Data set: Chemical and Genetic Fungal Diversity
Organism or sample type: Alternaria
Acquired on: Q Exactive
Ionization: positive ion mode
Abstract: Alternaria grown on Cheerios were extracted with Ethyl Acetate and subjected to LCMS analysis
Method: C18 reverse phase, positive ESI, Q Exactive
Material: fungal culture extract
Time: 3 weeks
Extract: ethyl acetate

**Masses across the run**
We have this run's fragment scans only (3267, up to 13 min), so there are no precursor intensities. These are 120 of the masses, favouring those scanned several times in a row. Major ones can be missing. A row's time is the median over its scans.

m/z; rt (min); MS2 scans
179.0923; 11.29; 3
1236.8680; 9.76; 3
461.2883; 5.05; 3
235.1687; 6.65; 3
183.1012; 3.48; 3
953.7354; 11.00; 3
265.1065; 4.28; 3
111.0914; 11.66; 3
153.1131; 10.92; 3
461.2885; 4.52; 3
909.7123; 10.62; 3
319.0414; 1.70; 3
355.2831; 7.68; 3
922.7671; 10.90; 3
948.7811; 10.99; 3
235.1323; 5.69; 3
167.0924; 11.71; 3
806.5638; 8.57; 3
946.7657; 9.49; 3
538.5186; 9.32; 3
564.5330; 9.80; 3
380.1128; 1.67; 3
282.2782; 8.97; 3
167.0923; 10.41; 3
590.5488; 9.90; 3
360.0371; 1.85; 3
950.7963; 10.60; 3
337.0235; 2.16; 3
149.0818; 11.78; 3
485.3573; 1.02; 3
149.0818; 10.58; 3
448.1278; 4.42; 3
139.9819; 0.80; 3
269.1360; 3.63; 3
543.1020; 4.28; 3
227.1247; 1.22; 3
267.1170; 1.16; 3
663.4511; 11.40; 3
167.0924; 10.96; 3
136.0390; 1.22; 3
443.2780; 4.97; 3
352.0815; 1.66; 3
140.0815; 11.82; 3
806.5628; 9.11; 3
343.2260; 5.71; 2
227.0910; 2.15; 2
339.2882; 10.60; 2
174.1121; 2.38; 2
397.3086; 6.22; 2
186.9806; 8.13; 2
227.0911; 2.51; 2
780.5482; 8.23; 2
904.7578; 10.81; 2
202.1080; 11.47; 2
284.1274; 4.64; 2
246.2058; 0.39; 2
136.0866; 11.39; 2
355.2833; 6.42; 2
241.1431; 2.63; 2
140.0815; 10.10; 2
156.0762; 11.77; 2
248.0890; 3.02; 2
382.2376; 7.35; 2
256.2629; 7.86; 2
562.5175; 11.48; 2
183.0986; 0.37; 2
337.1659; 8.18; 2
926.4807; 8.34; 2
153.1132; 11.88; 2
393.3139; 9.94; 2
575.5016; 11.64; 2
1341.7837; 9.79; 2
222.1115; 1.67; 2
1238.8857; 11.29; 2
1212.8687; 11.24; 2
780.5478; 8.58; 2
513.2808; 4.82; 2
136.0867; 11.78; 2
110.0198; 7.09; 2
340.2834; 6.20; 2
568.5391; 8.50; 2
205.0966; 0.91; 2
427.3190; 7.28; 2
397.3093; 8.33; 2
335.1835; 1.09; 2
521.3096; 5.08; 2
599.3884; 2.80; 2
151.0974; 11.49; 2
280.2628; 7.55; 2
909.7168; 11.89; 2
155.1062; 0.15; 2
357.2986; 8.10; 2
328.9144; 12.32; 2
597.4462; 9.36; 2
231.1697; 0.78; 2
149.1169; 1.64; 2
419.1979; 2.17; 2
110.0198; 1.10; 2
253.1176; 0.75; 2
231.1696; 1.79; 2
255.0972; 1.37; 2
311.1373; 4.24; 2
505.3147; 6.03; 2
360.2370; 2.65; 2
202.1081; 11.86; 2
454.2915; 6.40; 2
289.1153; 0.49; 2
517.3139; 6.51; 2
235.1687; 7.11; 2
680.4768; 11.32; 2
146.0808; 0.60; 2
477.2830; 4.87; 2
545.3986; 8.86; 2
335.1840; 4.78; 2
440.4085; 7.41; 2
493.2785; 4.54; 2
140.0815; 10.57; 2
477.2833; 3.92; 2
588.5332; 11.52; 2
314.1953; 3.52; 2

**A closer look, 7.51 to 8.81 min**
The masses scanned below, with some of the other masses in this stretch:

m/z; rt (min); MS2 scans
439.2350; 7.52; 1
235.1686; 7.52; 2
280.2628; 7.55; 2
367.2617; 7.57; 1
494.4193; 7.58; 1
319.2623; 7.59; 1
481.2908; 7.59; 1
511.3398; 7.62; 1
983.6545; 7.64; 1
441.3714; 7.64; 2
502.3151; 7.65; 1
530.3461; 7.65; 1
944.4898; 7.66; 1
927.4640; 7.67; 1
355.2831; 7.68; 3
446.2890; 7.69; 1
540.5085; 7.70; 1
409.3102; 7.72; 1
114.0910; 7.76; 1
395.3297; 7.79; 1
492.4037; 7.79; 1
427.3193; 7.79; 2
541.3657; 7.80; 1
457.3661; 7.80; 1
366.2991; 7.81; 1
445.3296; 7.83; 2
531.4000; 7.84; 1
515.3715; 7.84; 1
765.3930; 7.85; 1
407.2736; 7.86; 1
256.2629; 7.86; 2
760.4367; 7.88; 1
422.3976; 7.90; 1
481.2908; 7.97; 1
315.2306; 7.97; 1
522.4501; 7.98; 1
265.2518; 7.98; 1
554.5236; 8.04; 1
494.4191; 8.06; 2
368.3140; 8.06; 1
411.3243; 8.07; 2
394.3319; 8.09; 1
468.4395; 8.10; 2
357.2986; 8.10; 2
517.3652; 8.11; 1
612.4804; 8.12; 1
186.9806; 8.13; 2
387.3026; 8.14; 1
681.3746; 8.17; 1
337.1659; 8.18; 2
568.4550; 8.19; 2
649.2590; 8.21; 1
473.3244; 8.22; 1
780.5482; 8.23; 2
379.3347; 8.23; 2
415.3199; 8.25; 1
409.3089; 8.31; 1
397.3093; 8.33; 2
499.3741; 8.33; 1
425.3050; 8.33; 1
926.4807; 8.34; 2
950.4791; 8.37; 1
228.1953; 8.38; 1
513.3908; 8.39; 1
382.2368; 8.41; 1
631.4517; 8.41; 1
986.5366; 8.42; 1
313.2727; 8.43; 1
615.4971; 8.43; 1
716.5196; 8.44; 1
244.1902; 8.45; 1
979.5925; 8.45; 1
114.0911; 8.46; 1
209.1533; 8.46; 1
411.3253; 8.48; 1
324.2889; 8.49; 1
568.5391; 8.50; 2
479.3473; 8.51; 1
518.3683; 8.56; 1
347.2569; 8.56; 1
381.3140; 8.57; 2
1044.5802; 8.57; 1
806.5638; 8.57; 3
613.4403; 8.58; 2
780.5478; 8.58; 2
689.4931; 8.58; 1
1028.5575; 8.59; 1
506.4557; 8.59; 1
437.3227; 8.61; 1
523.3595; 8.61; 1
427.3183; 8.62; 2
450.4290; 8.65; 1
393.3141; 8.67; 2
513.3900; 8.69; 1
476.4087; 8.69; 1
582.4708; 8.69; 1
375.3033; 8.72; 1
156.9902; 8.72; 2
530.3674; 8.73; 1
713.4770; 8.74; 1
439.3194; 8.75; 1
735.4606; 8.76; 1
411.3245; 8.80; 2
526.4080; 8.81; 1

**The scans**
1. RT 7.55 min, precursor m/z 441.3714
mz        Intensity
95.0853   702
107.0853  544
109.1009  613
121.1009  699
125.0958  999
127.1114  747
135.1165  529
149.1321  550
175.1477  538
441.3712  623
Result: Composition C30H49O2+; not identified further. Confidence 1.00. Class: Prenol lipids.
Fragment ions: 441.3712 C30H49O2+ (precursor); 175.1477 C13H19+; 149.1321 C11H17+; 135.1165 C10H15+; 127.1114 C8H15O+; 125.0958 C8H13O+; 109.1009 C8H13+; 107.0853 C8H11+; 95.0853 C7H11+

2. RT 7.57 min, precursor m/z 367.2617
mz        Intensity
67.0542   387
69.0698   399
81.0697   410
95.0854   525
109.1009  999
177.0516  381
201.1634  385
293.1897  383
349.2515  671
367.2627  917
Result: Composition C25H35O2+; not identified further. Confidence 1.00. Class: Prenol lipids.
Fragment ions: 367.2627 C25H35O2+ (precursor); 349.2515 C25H33O+ (loss of H2O); 293.1897 C21H25O+ (loss of C4H10O); 201.1634 C15H21+; 109.1009 C8H13+; 95.0854 C7H11+; 81.0697 C6H9+; 69.0698 C5H9+; 67.0542 C5H7+

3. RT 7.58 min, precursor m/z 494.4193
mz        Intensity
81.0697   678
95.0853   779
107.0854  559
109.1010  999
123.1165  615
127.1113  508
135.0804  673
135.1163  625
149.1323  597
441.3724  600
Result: Ion C30H56NO4+, likely [M+NH4]+ of C30H52O4; structure open. Confidence 0.96. Class: Prenol lipids.
Fragment ions: 441.3724 C30H49O2+ (loss of 2 H2O + NH3); 149.1323 C11H17+; 135.1163 C10H15+; 135.0804 C9H11O+; 127.1113 C8H15O+; 123.1165 C9H15+; 109.1010 C8H13+; 107.0854 C8H11+; 95.0853 C7H11+; 81.0697 C6H9+

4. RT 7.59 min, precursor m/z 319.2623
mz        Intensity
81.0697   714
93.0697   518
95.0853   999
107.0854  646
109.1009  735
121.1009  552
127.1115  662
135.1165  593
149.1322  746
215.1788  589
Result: Composition C21H35O2+; not identified further. Confidence 1.00.
Fragment ions: 215.1788 C16H23+; 149.1322 C11H17+; 135.1165 C10H15+; 127.1115 C8H15O+; 109.1009 C8H13+; 107.0854 C8H11+; 95.0853 C7H11+; 93.0697 C7H9+; 81.0697 C6H9+

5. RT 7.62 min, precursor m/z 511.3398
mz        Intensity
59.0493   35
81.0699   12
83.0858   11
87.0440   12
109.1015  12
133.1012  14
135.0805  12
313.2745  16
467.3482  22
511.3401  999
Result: Tentative composition C32H47O5+. Confidence 0.55.
Fragment ions: 511.3401 C32H47O5+ (precursor); 135.0805 C9H11O+; 133.1012 C10H13+; 109.1015 C8H13+; 87.0440 C4H7O2+; 83.0858 C6H11+; 81.0699 C6H9+; 59.0493 C3H7O+

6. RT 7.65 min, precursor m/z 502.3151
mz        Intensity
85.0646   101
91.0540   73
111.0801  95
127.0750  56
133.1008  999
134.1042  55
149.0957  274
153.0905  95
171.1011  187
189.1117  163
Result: Level 3: C29H40O6 | [M+NH4]+ | CCCc1ccc(C2OC(C(O)CO)C3OC(c4ccc(CCC)cc4)OC(CCC)C3O2)cc1 or isomer. (Benzene and substituted derivatives).
Fragment ions: 189.1117 C9H17O4+; 171.1011 C9H15O3+; 153.0905 C9H13O2+; 149.0957 C10H13O+; 133.1008 C10H13+; 91.0540 C7H7+; 85.0646 C5H9O+

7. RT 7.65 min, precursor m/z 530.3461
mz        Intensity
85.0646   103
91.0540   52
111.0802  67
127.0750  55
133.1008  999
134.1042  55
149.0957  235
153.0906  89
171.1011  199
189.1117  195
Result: Composition C31H48NO6+; not identified further. Confidence 0.97. Class: Benzene and substituted derivatives.
Fragment ions: 189.1117 C9H17O4+; 171.1011 C9H15O3+; 153.0906 C9H13O2+; 149.0957 C10H13O+; 133.1008 C10H13+; 127.0750 C7H11O2+; 111.0802 C7H11O+; 91.0540 C7H7+; 85.0646 C5H9O+

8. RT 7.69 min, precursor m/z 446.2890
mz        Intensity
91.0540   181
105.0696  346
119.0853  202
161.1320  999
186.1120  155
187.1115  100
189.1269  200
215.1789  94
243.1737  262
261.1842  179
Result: Composition C26H40NO5+; not identified further. Confidence 0.99.
Fragment ions: 261.1842 C17H25O2+; 243.1737 C17H23O+; 215.1789 C16H23+; 189.1269 C13H17O+; 187.1115 C13H15O+; 186.1120 C9H16NO3+; 161.1320 C12H17+; 119.0853 C9H11+; 105.0696 C8H9+; 91.0540 C7H7+

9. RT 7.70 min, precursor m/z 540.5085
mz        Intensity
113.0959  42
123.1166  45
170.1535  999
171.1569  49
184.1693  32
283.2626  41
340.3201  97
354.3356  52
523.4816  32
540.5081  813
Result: Tentative composition C32H66N3O3+. Confidence 0.61.
Fragment ions: 540.5081 C32H66N3O3+ (precursor); 354.3356 C22H44NO2+; 340.3201 C21H42NO2+; 283.2626 C18H35O2+; 170.1535 C10H20NO+; 123.1166 C9H15+; 113.0959 C7H13O+

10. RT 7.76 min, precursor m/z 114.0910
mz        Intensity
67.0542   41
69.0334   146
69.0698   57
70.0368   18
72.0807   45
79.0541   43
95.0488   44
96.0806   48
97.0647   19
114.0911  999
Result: Composition C6H12NO+; not identified further. Confidence 1.00.
Fragment ions: 114.0911 C6H12NO+ (precursor); 97.0647 C6H9O+ (loss of NH3); 96.0806 C6H10N+ (loss of H2O); 79.0541 C6H7+ (loss of H2O + NH3); 72.0807 C4H10N+ (loss of C2H2O); 69.0698 C5H9+ (loss of CH3NO); 69.0334 C4H5O+ (loss of C2H7N); 67.0542 C5H7+ (loss of CH5NO)

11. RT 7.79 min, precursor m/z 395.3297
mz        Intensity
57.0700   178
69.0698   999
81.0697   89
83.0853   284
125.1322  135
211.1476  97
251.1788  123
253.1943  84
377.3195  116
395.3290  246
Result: Ion C28H43O+, likely [M+H]+ of C28H42O; structure open. Confidence 0.77. Class: Steroids and steroid derivatives.
Fragment ions: 395.3290 C28H43O+ (precursor); 377.3195 C28H41+ (loss of H2O); 253.1943 C19H25+; 251.1788 C19H23+; 211.1476 C16H19+; 125.1322 C9H17+; 83.0853 C6H11+; 81.0697 C6H9+; 69.0698 C5H9+; 57.0700 C4H9+
Candidates, with the chance of each: CC(C)C(C)C=CC(C)C1CC=C2C3=C(CCC21C)C1(C)CCC(O)CC1=CC3 as [M+H]+: 34%; Cerevisterol, CC(C)C(C)C=CC(C)C1CCC2C3=CC(O)C4(O)CC(O)CCC4(C)C3CCC21C as [M+H-2H2O]+: 14%; something else: 52%

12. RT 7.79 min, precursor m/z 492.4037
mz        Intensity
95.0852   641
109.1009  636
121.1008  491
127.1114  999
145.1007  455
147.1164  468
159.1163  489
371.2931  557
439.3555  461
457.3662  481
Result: Ion C30H54NO4+, likely [M+NH4]+ of C30H50O4; structure open. Confidence 0.93.
Fragment ions: 457.3662 C30H49O3+ (loss of H2O + NH3); 439.3555 C30H47O2+ (loss of 2 H2O + NH3); 159.1163 C12H15+; 147.1164 C11H15+; 145.1007 C11H13+; 127.1114 C8H15O+; 109.1009 C8H13+; 95.0852 C7H11+

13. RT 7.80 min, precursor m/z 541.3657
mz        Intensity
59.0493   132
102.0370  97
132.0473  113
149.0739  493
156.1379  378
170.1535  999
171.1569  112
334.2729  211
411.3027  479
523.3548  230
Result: Ion C29H53N2O5S+, likely [M+H]+ of C29H52N2O5S; structure open. Confidence 0.92. Class: Fatty Acyls.
Fragment ions: 523.3548 C29H51N2O4S+ (loss of H2O); 411.3027 C23H43N2O2S+; 334.2729 C21H36NO2+; 170.1535 C10H20NO+; 156.1379 C9H18NO+; 149.0739 C5H13N2OS+; 132.0473 C5H10NOS+; 102.0370 C4H8NS+; 59.0493 C3H7O+
Candidates for C29H52N2O5S [M+H]+, with the chance of each: CCCCCC=CCC=CCCCCCCCC(=O)SCCNC(=O)CCNC(=O)C(O)C(C)(C)CO (in silico): 21%; something else: 79%

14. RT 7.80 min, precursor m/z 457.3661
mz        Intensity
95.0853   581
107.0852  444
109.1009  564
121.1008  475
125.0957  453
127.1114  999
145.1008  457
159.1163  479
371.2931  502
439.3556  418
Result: Appears at about the same time as scan 12, and together they fit one molecule, C30H50O4, as [M+NH4]+ there and [M+H-H2O]+ here. That would make the ion C30H49O3+.
Fragment ions: 439.3556 C30H47O2+ (loss of H2O); 159.1163 C12H15+; 145.1008 C11H13+; 125.0957 C8H13O+; 109.1009 C8H13+; 107.0852 C8H11+; 95.0853 C7H11+

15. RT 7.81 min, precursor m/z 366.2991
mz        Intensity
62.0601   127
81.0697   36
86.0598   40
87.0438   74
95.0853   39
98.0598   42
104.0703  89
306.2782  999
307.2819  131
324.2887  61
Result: Ion C22H40NO3+, likely [M+H]+ of C22H39NO3; structure open. Confidence 0.84. Class: Fatty Acyls.
Fragment ions: 324.2887 C20H38NO2+ (loss of C2H2O); 306.2782 C20H36NO+ (loss of C2H4O2); 104.0703 C4H10NO2+; 98.0598 C5H8NO+; 87.0438 C4H7O2+; 86.0598 C4H8NO+; 62.0601 C2H8NO+
Candidates for C22H39NO3 [M+H]+, with the chance of each: CCCCCC=CCC=CCCCCCCCC(=O)NCCOC(C)=O (in silico): 22%; something else: 78%

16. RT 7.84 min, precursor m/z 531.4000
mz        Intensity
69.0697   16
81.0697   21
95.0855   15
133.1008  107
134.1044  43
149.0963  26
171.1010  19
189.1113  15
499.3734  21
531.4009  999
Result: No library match. Formula candidates: C28H55N2O7+ 0.19. Precursor loses CH4O to 499.3734. Small ions: 171.1010 C9H15O3+, 149.0963 C10H13O+, 133.1008 C10H13+, 95.0855 C7H11+, 81.0697 C6H9+, 69.0697 C5H9+.

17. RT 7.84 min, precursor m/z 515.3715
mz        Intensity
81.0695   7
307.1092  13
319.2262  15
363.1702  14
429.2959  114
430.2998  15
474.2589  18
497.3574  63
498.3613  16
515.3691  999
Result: Tentative composition C30H52NaO5+. A better scan would help confirm this. Confidence 0.79.
Fragment ions: 515.3691 C30H52NaO5+ (precursor); 497.3574 C30H50NaO4+ (loss of H2O); 429.2959 C25H42NaO4+ (loss of C5H10O); 319.2262 C20H31O3+; 81.0695 C6H9+

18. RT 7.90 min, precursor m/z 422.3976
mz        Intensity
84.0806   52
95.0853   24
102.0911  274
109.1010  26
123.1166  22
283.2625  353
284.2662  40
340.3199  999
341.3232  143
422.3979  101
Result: Composition C27H52NO2+; not identified further. Confidence 0.96.
Fragment ions: 422.3979 C27H52NO2+ (precursor); 340.3199 C21H42NO2+ (loss of C6H10); 283.2625 C18H35O2+; 102.0911 C5H12NO+; 84.0806 C5H10N+

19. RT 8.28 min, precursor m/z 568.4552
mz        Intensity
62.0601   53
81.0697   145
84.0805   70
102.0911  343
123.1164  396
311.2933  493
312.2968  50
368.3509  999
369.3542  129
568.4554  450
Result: Ion C33H62NO6+, likely [M+H]+ of C33H61NO6; structure open. Confidence 0.97. Class: Fatty Acyls.
Fragment ions: 568.4554 C33H62NO6+ (precursor); 368.3509 C23H46NO2+; 311.2933 C20H39O2+; 123.1164 C9H15+; 102.0911 C5H12NO+; 84.0805 C5H10N+; 81.0697 C6H9+; 62.0601 C2H8NO+
Candidates for C33H61NO6 [M+H]+, with the chance of each: CCCCCCCCCCCCCCCCCC(=O)OCCN1C(C)(C)CC(OC(=O)CCC(=O)O)CC1(C)C (in silico): 22%; something else: 78%

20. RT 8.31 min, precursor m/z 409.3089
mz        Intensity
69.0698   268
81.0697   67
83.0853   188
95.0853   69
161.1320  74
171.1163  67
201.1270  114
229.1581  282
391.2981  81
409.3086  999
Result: Composition C28H41O2+; not identified further. Confidence 0.94.
Fragment ions: 409.3086 C28H41O2+ (precursor); 391.2981 C28H39O+ (loss of H2O); 229.1581 C16H21O+; 201.1270 C14H17O+; 171.1163 C13H15+; 161.1320 C12H17+; 95.0853 C7H11+; 83.0853 C6H11+; 81.0697 C6H9+; 69.0698 C5H9+

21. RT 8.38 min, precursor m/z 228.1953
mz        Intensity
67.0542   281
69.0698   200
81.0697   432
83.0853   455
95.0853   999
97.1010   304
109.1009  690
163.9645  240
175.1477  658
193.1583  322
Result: Composition C13H26NO2+; not identified further. Confidence 1.00.
Fragment ions: 193.1583 C13H21O+ (loss of H2O + NH3); 175.1477 C13H19+ (loss of 2 H2O + NH3); 109.1009 C8H13+; 97.1010 C7H13+; 95.0853 C7H11+; 83.0853 C6H11+; 81.0697 C6H9+; 69.0698 C5H9+; 67.0542 C5H7+

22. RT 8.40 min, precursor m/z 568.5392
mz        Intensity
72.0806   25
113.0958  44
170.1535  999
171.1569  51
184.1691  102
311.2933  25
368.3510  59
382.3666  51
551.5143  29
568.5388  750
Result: Formula C34H69N3O3 ([M+H]+), rings plus double bonds: 2. No structure assigned.
Fragment ions: 568.5388 C34H70N3O3+ (precursor); 382.3666 C24H48NO2+; 368.3510 C23H46NO2+; 184.1691 C11H22NO+; 170.1535 C10H20NO+; 113.0958 C7H13O+

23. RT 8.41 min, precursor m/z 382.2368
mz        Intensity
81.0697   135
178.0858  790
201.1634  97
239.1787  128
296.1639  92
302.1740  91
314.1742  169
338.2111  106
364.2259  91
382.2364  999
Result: Composition C24H32NO3+; not identified further. Confidence 0.99.
Fragment ions: 382.2364 C24H32NO3+ (precursor); 364.2259 C24H30NO2+ (loss of H2O); 338.2111 C22H28NO2+ (loss of C2H4O); 314.1742 C19H24NO3+ (loss of C5H8); 302.1740 C18H24NO3+ (loss of C6H8); 296.1639 C19H22NO2+ (loss of C5H10O); 239.1787 C18H23+; 201.1634 C15H21+; 178.0858 C10H12NO2+; 81.0697 C6H9+
Candidates for C24H33NO4 [M+H-H2O]+, with the chance of each: CC=CC=CC1C=CC2CC(C)CCC2C1(C)C(=O)c1c(O)[nH]c(C(C)O)c1O: 11%; something else: 89%

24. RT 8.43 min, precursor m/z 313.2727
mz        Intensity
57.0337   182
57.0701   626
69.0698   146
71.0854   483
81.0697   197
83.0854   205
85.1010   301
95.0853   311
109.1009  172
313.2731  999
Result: Composition C19H37O3+; not identified further. Confidence 1.00. Class: Glycerolipids.
Fragment ions: 313.2731 C19H37O3+ (precursor); 109.1009 C8H13+; 95.0853 C7H11+; 85.1010 C6H13+; 83.0854 C6H11+; 81.0697 C6H9+; 71.0854 C5H11+; 69.0698 C5H9+; 57.0701 C4H9+; 57.0337 C3H5O+

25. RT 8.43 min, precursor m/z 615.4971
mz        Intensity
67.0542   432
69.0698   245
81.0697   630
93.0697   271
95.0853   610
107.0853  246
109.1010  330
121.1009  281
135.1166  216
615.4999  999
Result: Composition C39H67O5+; not identified further. Confidence 0.99. Class: Glycerolipids.
Fragment ions: 615.4999 C39H67O5+ (precursor); 135.1166 C10H15+; 109.1010 C8H13+; 107.0853 C8H11+; 95.0853 C7H11+; 93.0697 C7H9+; 81.0697 C6H9+; 69.0698 C5H9+; 67.0542 C5H7+

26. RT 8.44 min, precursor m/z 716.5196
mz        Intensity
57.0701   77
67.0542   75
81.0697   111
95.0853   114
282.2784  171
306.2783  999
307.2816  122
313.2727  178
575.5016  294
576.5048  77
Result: [M+H]+ of PE 34:2, C39H74NO8P. Confidence 0.96.
Fragment ions: 575.5016 C37H67O4+; 313.2727 C19H37O3+; 306.2783 C20H36NO+; 282.2784 C18H36NO+; 95.0853 C7H11+; 81.0697 C6H9+; 67.0542 C5H7+; 57.0701 C4H9+

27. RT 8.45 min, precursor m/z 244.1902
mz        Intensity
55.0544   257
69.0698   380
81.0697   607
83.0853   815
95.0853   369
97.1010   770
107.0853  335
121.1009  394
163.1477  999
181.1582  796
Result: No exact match. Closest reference: Brassylic acid, O=C(O)CCCCCCCCCCCC(=O)O ([M+H]+ 245.1747), shifted by -0.9840 (+HN -O). Formula C13H25NO3, [M+H]+. Reads as O replaced by NH (such as acid to amide). Treat the relationship as a lead only.
Fragment ions: 181.1582 C12H21O+ (loss of CH5NO2); 163.1477 C12H19+; 107.0853 C8H11+; 97.1010 C7H13+; 95.0853 C7H11+; 83.0853 C6H11+; 81.0697 C6H9+; 69.0698 C5H9+; 55.0544 C4H7+

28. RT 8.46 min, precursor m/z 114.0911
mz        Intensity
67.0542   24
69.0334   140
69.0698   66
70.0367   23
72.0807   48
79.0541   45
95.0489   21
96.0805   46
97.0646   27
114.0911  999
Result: Composition C6H12NO+; not identified further. Confidence 1.00.
Fragment ions: 114.0911 C6H12NO+ (precursor); 97.0646 C6H9O+ (loss of NH3); 96.0805 C6H10N+ (loss of H2O); 79.0541 C6H7+ (loss of H2O + NH3); 72.0807 C4H10N+ (loss of C2H2O); 69.0698 C5H9+ (loss of CH3NO); 69.0334 C4H5O+ (loss of C2H7N); 67.0542 C5H7+ (loss of CH5NO)

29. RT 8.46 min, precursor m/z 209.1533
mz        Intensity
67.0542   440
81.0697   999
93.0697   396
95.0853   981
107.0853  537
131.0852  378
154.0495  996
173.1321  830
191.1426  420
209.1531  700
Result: Composition C13H21O2+; not identified further. Confidence 0.99.
Fragment ions: 209.1531 C13H21O2+ (precursor); 191.1426 C13H19O+ (loss of H2O); 173.1321 C13H17+ (loss of 2 H2O); 131.0852 C10H11+; 107.0853 C8H11+; 95.0853 C7H11+; 93.0697 C7H9+; 81.0697 C6H9+; 67.0542 C5H7+

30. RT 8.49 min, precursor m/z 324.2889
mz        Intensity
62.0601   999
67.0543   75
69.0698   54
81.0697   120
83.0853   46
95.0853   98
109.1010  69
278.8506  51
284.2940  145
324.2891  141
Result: [M+H]+ of NAE 18:2, C20H37NO2. Confidence 0.97.
Fragment ions: 324.2891 C20H38NO2+ (precursor); 109.1010 C8H13+; 95.0853 C7H11+; 83.0853 C6H11+; 81.0697 C6H9+; 69.0698 C5H9+; 67.0543 C5H7+; 62.0601 C2H8NO+

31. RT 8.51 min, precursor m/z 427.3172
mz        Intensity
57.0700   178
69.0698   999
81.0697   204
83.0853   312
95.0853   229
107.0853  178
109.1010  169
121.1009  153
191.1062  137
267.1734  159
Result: Composition C28H43O3+; not identified further. Confidence 1.00. Class: Steroids and steroid derivatives.
Fragment ions: 267.1734 C19H23O+; 191.1062 C12H15O2+; 109.1010 C8H13+; 107.0853 C8H11+; 95.0853 C7H11+; 83.0853 C6H11+; 81.0697 C6H9+; 69.0698 C5H9+; 57.0700 C4H9+

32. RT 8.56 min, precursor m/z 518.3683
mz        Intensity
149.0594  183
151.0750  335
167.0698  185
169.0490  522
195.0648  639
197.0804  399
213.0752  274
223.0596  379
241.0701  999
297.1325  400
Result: Ion C27H52NO8+, likely [M+NH4]+ of C27H48O8; structure open. Confidence 0.95.
Fragment ions: 241.0701 C11H13O6+; 223.0596 C11H11O5+; 213.0752 C10H13O5+; 197.0804 C10H13O4+; 195.0648 C10H11O4+; 169.0490 C8H9O4+; 167.0698 C9H11O3+; 151.0750 C9H11O2+; 149.0594 C9H9O2+

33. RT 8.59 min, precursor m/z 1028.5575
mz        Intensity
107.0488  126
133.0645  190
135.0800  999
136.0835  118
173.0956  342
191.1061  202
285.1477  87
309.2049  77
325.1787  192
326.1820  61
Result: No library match. No formula scored well. Small ions: 135.0800 C9H11O+, 107.0488 C7H7O+.

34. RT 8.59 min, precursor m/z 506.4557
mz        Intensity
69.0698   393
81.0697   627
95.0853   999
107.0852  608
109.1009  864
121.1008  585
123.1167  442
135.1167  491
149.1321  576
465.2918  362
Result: Composition C32H60NO3+; not identified further. Confidence 0.98.
Fragment ions: 149.1321 C11H17+; 135.1167 C10H15+; 123.1167 C9H15+; 109.1009 C8H13+; 107.0852 C8H11+; 95.0853 C7H11+; 81.0697 C6H9+; 69.0698 C5H9+

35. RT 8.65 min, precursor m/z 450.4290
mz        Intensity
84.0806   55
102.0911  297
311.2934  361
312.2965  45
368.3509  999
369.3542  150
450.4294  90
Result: Composition C29H56NO2+; not identified further. Confidence 0.97.
Fragment ions: 450.4294 C29H56NO2+ (precursor); 368.3509 C23H46NO2+ (loss of C6H10); 311.2934 C20H39O2+; 102.0911 C5H12NO+; 84.0806 C5H10N+

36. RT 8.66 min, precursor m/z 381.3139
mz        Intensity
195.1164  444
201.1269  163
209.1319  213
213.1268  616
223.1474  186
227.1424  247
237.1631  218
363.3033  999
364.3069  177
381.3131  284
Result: Composition C27H41O+; not identified further. Confidence 0.99.
Fragment ions: 381.3131 C27H41O+ (precursor); 363.3033 C27H39+ (loss of H2O); 237.1631 C18H21+; 227.1424 C16H19O+; 223.1474 C17H19+; 213.1268 C15H17O+; 209.1319 C16H17+; 201.1269 C14H17O+; 195.1164 C15H15+

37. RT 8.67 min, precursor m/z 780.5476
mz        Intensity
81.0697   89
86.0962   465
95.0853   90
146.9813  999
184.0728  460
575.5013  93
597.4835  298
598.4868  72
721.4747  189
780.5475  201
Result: Ion C42H80NNaO8P+, likely [M+Na]+ of C42H80NO8P; structure open. Confidence 0.97. Class: Glycerophospholipids.
Fragment ions: 780.5475 C42H80NNaO8P+ (precursor); 721.4747 C39H71NaO8P+ (loss of C3H9N); 146.9813 C2H5NaO4P+; 95.0853 C7H11+; 86.0962 C5H12N+; 81.0697 C6H9+

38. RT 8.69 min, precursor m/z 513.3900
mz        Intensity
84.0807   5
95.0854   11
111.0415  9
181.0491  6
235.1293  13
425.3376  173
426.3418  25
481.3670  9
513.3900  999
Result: Ion C31H54NaO4+, likely [M+Na]+ of C31H54O4; structure open. Confidence 0.92.
Fragment ions: 513.3900 C31H54NaO4+ (precursor); 425.3376 C27H46NaO2+ (loss of C4H8O2); 235.1293 C12H20NaO3+; 111.0415 C4H8NaO2+; 95.0854 C7H11+

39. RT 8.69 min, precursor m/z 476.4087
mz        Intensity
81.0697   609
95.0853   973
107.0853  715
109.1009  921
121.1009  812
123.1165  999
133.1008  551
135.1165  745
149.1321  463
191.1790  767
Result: Ion C30H54NO3+, likely [M+NH4]+ of C30H50O3; structure open. Confidence 0.93. Class: Prenol lipids.
Fragment ions: 191.1790 C14H23+; 149.1321 C11H17+; 135.1165 C10H15+; 133.1008 C10H13+; 123.1165 C9H15+; 109.1009 C8H13+; 107.0853 C8H11+; 95.0853 C7H11+; 81.0697 C6H9+

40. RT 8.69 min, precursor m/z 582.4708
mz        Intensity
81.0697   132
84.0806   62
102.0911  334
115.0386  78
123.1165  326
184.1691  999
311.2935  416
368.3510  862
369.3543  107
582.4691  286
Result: Composition C34H64NO6+; not identified further. Confidence 0.93.
Fragment ions: 582.4691 C34H64NO6+ (precursor); 368.3510 C23H46NO2+; 311.2935 C20H39O2+; 184.1691 C11H22NO+; 123.1165 C9H15+; 115.0386 C5H7O3+; 102.0911 C5H12NO+; 84.0806 C5H10N+; 81.0697 C6H9+

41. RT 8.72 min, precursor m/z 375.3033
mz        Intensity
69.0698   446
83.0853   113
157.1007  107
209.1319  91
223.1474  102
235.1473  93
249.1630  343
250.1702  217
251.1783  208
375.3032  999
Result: Composition C28H39+; not identified further. Confidence 1.00.
Fragment ions: 375.3032 C28H39+ (precursor); 251.1783 C19H23+; 250.1702 C19H22+•; 249.1630 C19H21+; 235.1473 C18H19+; 223.1474 C17H19+; 209.1319 C16H17+; 157.1007 C12H13+; 83.0853 C6H11+; 69.0698 C5H9+

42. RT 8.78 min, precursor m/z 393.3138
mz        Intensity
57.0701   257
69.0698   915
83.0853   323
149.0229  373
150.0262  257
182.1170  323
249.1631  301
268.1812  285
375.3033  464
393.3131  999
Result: Composition C28H41O+; not identified further. Confidence 0.96. Class: Steroids and steroid derivatives.
Fragment ions: 393.3131 C28H41O+ (precursor); 375.3033 C28H39+ (loss of H2O); 268.1812 C19H24O+•; 249.1631 C19H21+; 83.0853 C6H11+; 69.0698 C5H9+; 57.0701 C4H9+

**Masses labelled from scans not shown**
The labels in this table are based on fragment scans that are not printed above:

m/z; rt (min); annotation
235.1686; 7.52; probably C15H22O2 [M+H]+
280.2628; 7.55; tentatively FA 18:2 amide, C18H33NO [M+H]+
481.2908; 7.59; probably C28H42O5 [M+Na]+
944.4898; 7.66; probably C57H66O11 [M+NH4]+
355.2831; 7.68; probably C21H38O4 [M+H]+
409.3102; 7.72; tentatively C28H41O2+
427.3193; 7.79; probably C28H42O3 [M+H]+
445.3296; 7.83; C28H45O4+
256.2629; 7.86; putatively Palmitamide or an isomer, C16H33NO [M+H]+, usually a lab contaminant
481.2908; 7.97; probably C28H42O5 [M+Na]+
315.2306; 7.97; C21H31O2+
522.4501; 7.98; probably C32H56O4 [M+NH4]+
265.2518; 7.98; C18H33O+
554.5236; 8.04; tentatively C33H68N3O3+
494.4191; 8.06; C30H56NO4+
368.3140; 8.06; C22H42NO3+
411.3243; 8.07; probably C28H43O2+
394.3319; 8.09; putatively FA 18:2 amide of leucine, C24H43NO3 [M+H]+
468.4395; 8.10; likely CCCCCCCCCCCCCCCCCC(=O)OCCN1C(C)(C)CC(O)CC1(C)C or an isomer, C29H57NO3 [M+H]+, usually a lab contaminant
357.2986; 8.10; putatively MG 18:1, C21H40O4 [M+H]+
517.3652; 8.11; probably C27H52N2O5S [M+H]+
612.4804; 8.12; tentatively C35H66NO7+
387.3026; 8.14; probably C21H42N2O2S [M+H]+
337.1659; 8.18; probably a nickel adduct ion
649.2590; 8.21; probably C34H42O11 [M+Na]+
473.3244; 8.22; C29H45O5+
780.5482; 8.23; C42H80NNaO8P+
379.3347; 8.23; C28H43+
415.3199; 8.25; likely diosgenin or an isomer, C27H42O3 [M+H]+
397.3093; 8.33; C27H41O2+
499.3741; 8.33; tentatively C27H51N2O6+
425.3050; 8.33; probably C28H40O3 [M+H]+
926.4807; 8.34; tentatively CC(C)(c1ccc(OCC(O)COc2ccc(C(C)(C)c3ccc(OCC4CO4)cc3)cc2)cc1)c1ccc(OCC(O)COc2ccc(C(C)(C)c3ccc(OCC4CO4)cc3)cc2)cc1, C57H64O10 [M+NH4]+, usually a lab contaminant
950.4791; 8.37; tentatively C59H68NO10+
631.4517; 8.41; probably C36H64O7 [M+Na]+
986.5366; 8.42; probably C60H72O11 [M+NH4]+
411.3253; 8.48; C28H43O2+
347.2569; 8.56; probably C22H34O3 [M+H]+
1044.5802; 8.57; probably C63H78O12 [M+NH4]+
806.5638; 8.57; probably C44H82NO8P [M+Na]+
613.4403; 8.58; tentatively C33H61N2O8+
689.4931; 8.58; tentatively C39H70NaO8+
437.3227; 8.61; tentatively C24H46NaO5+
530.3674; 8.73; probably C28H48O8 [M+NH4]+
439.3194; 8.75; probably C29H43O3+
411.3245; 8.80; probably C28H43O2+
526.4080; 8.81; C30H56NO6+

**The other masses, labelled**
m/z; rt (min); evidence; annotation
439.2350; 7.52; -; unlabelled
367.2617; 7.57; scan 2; C25H35O2+
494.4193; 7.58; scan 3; probably C30H52O4 [M+NH4]+
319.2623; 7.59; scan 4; C21H35O2+
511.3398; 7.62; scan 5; tentatively C32H47O5+
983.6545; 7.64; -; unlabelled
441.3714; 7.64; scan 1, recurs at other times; C30H49O2+ (perhaps background, or a peak's tail)
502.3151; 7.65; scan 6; tentatively CCCc1ccc(C2OC(C(O)CO)C3OC(c4ccc(CCC)cc4)OC(CCC)C3O2)cc1 or an isomer, C29H40O6 [M+NH4]+
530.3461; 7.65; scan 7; C31H48NO6+
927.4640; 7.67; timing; probably [M+H]+ of the molecule that gives 944.4898 (C57H66O11)
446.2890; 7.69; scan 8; C26H40NO5+
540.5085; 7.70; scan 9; tentatively C32H66N3O3+
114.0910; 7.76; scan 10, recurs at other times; C6H12NO+ (perhaps background, or a peak's tail)
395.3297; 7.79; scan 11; probably C28H42O [M+H]+
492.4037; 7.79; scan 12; probably C30H50O4 [M+NH4]+
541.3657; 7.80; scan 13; probably C29H52N2O5S [M+H]+
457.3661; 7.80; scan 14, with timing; probably [M+H-H2O]+ of the molecule that gives 492.4037 (C30H50O4)
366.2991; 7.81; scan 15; probably C22H39NO3 [M+H]+
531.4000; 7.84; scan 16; unlabelled
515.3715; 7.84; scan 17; tentatively C30H52NaO5+
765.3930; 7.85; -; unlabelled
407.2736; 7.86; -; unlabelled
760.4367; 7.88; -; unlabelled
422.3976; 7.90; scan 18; C27H52NO2+
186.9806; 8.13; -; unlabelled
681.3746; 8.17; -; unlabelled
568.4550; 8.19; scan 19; probably C33H61NO6 [M+H]+
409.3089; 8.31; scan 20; C28H41O2+
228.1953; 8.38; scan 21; C13H26NO2+
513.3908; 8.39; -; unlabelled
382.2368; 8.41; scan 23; C24H32NO3+
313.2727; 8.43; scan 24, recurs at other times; C19H37O3+ (perhaps background, or a peak's tail)
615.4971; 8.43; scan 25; C39H67O5+
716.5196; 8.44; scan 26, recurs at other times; PE 34:2, C39H74NO8P [M+H]+ (perhaps background, or a peak's tail)
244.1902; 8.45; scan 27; probably C13H25NO3 [M+H]+
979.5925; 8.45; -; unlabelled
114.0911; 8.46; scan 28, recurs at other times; C6H12NO+ (perhaps background, or a peak's tail)
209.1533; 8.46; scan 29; C13H21O2+
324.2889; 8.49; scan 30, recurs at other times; NAE 18:2, C20H37NO2 [M+H]+ (perhaps background, or a peak's tail)
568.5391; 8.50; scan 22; probably C34H69N3O3 [M+H]+
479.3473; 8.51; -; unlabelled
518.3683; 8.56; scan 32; probably C27H48O8 [M+NH4]+
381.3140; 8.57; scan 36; C27H41O+
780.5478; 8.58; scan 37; probably C42H80NO8P [M+Na]+
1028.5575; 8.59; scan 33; unlabelled
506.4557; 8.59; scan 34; C32H60NO3+
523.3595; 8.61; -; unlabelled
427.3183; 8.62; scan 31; C28H43O3+
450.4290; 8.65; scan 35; C29H56NO2+
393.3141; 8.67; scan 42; C28H41O+
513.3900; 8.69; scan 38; probably C31H54O4 [M+Na]+
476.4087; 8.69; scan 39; probably C30H50O3 [M+NH4]+
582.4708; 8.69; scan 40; C34H64NO6+
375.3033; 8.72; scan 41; C28H39+
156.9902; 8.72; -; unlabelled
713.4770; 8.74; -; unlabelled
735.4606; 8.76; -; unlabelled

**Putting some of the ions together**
- At 7.66 min, 2 masses probably come from one molecule, C57H66O11: 944.4898 [M+NH4]+ and 927.4640 [M+H]+.
- At 7.79 min, 2 masses probably come from one molecule, C30H50O4: 492.4037 [M+NH4]+ and 457.3661 [M+H-H2O]+.